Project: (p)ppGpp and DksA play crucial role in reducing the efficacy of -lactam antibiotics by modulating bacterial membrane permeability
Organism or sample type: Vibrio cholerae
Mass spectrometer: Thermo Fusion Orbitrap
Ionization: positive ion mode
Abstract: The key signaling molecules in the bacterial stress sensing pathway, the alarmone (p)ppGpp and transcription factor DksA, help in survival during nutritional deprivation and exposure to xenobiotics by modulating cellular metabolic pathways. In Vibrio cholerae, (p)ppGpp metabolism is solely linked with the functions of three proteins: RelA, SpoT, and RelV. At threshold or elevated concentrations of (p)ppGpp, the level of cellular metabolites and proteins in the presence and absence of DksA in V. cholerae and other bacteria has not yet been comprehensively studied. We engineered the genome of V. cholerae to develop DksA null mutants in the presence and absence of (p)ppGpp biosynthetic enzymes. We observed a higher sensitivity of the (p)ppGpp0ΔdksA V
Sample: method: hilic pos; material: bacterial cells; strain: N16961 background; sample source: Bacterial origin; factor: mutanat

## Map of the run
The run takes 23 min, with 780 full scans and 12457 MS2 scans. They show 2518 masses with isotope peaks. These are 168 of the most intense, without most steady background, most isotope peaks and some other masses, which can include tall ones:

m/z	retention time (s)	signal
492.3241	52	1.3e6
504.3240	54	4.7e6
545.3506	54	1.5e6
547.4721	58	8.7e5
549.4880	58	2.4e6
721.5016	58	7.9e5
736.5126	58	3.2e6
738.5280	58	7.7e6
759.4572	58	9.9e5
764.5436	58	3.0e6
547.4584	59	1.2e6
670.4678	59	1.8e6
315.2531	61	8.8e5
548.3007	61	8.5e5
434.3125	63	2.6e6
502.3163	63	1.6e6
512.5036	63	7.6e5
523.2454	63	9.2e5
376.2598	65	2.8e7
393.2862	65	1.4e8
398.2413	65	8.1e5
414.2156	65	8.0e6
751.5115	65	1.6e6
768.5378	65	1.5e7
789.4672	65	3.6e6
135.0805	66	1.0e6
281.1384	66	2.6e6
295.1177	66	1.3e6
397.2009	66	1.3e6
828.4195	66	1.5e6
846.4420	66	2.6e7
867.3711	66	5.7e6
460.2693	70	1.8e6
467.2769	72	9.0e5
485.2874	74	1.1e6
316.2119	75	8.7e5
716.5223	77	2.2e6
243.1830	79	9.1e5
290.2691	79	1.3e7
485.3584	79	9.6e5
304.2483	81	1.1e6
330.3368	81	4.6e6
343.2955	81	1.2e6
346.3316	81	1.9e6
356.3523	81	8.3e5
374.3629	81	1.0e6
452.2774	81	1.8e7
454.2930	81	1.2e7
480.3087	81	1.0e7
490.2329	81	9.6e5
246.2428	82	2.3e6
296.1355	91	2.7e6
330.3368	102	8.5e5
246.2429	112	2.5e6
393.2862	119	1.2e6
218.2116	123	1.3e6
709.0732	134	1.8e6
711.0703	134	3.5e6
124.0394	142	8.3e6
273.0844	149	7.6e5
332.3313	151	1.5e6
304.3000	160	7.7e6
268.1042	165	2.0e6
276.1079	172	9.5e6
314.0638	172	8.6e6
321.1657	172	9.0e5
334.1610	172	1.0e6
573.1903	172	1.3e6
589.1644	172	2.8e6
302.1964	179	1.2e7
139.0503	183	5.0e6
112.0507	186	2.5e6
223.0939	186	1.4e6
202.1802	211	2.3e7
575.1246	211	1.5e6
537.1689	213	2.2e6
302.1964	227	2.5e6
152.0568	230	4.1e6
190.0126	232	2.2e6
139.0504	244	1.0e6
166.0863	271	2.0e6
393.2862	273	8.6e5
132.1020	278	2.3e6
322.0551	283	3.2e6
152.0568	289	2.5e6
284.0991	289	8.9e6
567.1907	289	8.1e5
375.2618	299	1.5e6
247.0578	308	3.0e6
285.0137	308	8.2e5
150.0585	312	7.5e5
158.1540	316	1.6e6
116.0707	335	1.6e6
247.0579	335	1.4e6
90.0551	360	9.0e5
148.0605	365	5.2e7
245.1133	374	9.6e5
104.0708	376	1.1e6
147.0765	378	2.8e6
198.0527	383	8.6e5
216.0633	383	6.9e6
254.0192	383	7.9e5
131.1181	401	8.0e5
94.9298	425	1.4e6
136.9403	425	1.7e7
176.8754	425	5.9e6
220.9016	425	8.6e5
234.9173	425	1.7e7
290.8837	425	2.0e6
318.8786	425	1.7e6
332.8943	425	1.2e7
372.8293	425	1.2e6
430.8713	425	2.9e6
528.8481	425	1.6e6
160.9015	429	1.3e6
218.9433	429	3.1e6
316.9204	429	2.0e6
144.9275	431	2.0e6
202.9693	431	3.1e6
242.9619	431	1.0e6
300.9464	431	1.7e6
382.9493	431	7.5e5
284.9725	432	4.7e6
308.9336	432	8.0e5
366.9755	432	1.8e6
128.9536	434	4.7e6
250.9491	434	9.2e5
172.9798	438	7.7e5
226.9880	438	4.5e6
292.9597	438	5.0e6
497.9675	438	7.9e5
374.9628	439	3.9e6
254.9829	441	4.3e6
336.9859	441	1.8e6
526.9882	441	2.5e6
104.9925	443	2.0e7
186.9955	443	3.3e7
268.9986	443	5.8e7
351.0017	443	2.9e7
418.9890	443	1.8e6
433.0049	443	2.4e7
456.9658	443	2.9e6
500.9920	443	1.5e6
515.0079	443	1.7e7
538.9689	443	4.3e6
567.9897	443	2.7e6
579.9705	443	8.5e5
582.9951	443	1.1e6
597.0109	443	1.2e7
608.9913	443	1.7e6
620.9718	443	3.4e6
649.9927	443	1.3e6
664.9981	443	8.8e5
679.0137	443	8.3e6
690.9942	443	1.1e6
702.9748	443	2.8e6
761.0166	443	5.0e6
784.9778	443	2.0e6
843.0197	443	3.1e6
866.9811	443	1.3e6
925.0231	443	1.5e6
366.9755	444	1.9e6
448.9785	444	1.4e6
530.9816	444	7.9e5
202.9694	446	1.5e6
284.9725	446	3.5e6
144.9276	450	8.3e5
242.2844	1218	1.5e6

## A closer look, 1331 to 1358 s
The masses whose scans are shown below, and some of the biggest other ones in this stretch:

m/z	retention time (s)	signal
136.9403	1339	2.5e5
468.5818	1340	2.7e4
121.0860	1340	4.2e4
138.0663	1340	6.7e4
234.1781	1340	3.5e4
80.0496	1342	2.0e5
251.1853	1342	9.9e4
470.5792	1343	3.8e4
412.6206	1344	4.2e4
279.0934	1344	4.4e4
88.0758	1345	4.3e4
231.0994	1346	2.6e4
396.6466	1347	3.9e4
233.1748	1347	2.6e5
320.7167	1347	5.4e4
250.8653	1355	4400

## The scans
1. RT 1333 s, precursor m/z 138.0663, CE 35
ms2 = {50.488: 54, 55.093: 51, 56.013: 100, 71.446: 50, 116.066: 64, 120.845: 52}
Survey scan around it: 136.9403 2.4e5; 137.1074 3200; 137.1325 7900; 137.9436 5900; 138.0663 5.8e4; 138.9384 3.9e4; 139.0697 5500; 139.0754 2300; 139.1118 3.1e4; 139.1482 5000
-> Composition C6H8N3O+; not identified further. Much of the strong signal is not assigned to this ion.

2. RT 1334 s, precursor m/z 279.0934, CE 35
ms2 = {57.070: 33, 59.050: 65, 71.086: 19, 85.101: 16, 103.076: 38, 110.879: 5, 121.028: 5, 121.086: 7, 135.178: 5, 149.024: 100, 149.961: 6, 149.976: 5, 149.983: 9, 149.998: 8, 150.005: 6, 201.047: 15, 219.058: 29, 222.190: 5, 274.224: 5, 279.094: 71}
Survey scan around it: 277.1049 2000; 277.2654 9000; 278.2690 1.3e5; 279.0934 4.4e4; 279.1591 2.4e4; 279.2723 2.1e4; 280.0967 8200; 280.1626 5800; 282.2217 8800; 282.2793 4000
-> Best ion formula, uncertain: C18H16OP+. The spectrum may be mixed.

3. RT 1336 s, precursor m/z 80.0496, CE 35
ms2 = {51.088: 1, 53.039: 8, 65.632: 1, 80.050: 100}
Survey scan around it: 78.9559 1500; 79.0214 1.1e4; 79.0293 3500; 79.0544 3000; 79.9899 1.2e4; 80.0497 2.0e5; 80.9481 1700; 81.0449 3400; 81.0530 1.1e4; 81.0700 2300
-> Composition C5H6N+; not identified further. A better scan would help confirm this.
Peak assignments:
- 80.050 precursor
- 53.039 C4H5+ loss of HCN

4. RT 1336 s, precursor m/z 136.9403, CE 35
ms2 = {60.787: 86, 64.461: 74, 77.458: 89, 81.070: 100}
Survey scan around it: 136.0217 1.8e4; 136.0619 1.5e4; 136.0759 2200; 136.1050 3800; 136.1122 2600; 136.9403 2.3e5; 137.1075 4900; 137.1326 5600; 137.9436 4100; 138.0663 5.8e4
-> Reads as inorganic or metal-containing ion. A better scan would help confirm this.

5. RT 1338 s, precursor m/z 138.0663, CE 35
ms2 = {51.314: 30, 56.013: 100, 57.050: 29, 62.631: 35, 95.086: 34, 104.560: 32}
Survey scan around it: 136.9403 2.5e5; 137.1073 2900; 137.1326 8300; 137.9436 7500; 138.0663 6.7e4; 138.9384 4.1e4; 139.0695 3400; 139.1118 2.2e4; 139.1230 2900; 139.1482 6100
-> Composition C6H8N3O+; not identified further. Much of the strong signal is not assigned to this ion.

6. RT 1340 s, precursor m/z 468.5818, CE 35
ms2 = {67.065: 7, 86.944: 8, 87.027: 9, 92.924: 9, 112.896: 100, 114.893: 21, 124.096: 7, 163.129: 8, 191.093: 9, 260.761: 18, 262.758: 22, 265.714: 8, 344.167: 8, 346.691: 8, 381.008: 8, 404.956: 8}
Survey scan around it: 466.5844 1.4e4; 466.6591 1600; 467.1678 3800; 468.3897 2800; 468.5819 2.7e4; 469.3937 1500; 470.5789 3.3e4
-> Reads as inorganic or metal-containing ion.

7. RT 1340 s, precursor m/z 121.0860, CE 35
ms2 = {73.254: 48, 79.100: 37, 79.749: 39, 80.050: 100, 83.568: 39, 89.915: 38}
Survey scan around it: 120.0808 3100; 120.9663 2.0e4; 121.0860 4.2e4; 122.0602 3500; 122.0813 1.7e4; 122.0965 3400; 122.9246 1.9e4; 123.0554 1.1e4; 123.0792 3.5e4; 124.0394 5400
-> Best ion formula, uncertain: C5H13O3+. Much of the strong signal is not assigned to this ion.

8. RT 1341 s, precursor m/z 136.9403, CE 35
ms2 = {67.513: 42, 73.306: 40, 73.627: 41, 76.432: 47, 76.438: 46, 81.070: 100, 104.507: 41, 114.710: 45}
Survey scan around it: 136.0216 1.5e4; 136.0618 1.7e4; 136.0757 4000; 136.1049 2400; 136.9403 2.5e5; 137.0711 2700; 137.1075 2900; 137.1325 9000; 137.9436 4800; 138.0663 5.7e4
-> Reads as inorganic or metal-containing ion. A better scan would help confirm this.

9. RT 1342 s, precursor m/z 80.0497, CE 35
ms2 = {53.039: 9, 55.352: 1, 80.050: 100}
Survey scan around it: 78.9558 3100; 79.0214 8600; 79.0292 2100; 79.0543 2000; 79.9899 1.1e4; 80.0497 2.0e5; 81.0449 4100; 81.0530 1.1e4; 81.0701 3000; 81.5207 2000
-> Composition C5H6N+; not identified further. A better scan would help confirm this.
Peak assignments:
- 80.050 precursor
- 53.039 C4H5+ loss of HCN

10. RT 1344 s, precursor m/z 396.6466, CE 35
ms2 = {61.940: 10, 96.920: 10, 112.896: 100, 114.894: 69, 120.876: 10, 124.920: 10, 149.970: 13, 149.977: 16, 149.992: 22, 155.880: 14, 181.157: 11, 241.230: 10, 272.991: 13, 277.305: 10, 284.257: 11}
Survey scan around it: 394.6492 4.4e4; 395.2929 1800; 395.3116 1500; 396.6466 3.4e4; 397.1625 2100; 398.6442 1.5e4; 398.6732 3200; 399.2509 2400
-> Reads as inorganic or metal-containing ion.

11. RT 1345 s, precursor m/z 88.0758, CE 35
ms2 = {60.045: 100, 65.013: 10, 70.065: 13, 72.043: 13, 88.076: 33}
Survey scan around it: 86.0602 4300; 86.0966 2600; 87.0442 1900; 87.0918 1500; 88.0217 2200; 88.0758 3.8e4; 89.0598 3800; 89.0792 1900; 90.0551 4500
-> Ion C4H10NO+, likely [M+H]+ of C4H9NO; structure open.
Peak assignments:
- 88.076 precursor
- 70.065 C4H8N+ loss of H2O
- 60.045 C2H6NO+ loss of C2H4

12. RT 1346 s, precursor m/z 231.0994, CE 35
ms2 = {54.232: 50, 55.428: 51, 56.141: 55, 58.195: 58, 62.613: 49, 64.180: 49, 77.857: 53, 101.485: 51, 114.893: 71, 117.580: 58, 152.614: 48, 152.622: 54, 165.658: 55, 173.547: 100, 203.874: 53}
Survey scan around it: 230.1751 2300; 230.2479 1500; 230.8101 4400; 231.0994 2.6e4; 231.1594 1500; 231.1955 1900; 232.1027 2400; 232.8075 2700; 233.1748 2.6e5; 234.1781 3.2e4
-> Composition C9H20KO4+; not identified further. Another ion of the same compound would help confirm this. Much of the strong signal is not assigned to this ion.

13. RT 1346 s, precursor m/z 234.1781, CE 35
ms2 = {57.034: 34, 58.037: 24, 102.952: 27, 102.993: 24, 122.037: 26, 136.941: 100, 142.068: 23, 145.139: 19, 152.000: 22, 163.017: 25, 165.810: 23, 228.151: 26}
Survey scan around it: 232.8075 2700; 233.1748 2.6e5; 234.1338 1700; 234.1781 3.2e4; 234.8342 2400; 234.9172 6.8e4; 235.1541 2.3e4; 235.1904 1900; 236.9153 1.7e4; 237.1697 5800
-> Best ion formula, uncertain: C12H25O4+. The selected precursor is its M+1 isotope peak. The spectrum may be mixed.

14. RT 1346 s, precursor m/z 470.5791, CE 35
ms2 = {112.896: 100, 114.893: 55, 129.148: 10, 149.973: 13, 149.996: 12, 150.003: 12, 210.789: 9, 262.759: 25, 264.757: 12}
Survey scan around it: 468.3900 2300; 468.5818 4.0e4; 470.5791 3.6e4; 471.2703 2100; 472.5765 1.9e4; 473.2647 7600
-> Reads as inorganic or metal-containing ion.

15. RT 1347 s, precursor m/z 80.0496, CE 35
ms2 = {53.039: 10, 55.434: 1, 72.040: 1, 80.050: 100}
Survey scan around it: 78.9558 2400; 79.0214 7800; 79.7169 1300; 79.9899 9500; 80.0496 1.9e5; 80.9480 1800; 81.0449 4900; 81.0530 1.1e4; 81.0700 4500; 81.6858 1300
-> Composition C5H6N+; not identified further. A better scan would help confirm this.
Peak assignments:
- 80.050 precursor
- 53.039 C4H5+ loss of HCN

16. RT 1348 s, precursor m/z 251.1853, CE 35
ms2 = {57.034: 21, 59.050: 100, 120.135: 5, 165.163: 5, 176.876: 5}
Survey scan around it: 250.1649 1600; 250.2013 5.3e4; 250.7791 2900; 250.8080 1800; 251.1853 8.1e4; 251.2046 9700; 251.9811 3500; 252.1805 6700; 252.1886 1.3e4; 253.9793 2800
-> Tentatively Tetrapropylene glycol, CC(O)COC(C)COC(C)COC(C)CO (C12H26O5, [M+H]+). Class: Organooxygen compounds.
Peak assignments:
- 59.050 C3H7O+
- 57.034 C3H5O+
Possible structures for C12H26O5 [M+H]+ (probability):
- Tetrapropylene glycol, CC(O)COC(C)COC(C)COC(C)CO (0.53)
- CC(O)COC(C)COCC(C)OCC(C)O (0.06)
- 1-[2-[2-(2-hydroxypropoxy)propoxy]propoxy]propan-2-ol, CC(O)COCC(C)OCC(C)OCC(C)O (0.05)
- CC(O)COCC(C)OC(C)COCC(C)O (0.05)
- 3-[3-[3-(3-hydroxypropoxy)propoxy]propoxy]propan-1-ol, OCCCOCCCOCCCOCCCO (0.05)
- something else (0.26)

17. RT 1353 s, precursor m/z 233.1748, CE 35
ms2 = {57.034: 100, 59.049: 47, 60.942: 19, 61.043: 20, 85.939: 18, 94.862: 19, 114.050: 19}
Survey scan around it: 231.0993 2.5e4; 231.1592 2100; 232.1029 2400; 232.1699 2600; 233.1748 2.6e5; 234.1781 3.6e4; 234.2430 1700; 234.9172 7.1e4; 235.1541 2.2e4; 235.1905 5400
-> Best ion formula, uncertain: C12H25O4+.
Peak assignments:
- 59.049 C3H7O+
- 57.034 C3H5O+

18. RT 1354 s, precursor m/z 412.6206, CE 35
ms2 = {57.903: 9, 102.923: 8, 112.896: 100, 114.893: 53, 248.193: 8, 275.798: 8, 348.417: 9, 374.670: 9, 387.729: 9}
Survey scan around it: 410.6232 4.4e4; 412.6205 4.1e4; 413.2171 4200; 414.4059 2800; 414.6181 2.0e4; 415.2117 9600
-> Reads as inorganic or metal-containing ion.

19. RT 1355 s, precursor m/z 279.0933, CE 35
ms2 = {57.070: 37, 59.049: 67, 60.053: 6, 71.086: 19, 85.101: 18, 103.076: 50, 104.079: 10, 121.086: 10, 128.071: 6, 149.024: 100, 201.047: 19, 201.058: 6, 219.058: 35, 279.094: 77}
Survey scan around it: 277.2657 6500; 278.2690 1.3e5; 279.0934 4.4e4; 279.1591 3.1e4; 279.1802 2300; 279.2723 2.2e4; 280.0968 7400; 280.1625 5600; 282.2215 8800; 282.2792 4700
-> Best ion formula, uncertain: C18H16OP+. The spectrum may be mixed.

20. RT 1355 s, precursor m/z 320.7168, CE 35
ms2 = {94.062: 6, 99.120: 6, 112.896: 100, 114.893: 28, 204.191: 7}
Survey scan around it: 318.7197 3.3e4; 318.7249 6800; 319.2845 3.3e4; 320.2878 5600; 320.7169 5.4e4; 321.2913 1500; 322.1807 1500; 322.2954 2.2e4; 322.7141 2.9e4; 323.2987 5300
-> Reads as inorganic or metal-containing ion.

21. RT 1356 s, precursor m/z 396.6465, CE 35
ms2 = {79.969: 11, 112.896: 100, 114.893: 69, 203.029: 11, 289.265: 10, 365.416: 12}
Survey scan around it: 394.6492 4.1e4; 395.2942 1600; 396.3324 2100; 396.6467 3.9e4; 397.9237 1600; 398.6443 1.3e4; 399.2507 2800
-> Reads as inorganic or metal-containing ion.

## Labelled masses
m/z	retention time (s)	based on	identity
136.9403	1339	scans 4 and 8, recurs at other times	probably an inorganic or metal-containing ion (perhaps background, or a peak's tail)
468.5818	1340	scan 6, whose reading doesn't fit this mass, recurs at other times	no label (perhaps background, or a peak's tail)
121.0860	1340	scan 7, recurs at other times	tentatively C5H13O3+ (the spectrum may be mixed) (perhaps background, or a peak's tail)
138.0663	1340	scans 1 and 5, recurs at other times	probably C6H8N3O+ (the spectrum may be mixed) (perhaps background, or a peak's tail)
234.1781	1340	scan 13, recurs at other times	perhaps an isotope peak of C12H25O4+ (perhaps background, or a peak's tail)
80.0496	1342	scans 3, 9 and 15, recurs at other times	probably C5H6N+ (perhaps background, or a peak's tail)
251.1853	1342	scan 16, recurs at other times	tentatively Tetrapropylene glycol, C12H26O5 [M+H]+, usually a lab contaminant (perhaps background, or a peak's tail)
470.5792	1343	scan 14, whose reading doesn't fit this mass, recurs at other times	no label (perhaps background, or a peak's tail)
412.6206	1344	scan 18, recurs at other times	probably an inorganic or metal-containing ion (perhaps background, or a peak's tail)
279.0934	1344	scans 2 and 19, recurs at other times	tentatively C18H16OP+ (the spectrum may be mixed) (perhaps background, or a peak's tail)
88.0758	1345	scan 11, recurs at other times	probably C4H9NO [M+H]+ (perhaps background, or a peak's tail)
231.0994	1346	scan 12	probably C9H20KO4+ (the spectrum may be mixed)
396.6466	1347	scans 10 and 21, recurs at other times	probably an inorganic or metal-containing ion (perhaps background, or a peak's tail)
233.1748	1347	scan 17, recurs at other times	tentatively C12H25O4+ (perhaps background, or a peak's tail)
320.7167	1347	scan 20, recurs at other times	probably an inorganic or metal-containing ion (perhaps background, or a peak's tail)
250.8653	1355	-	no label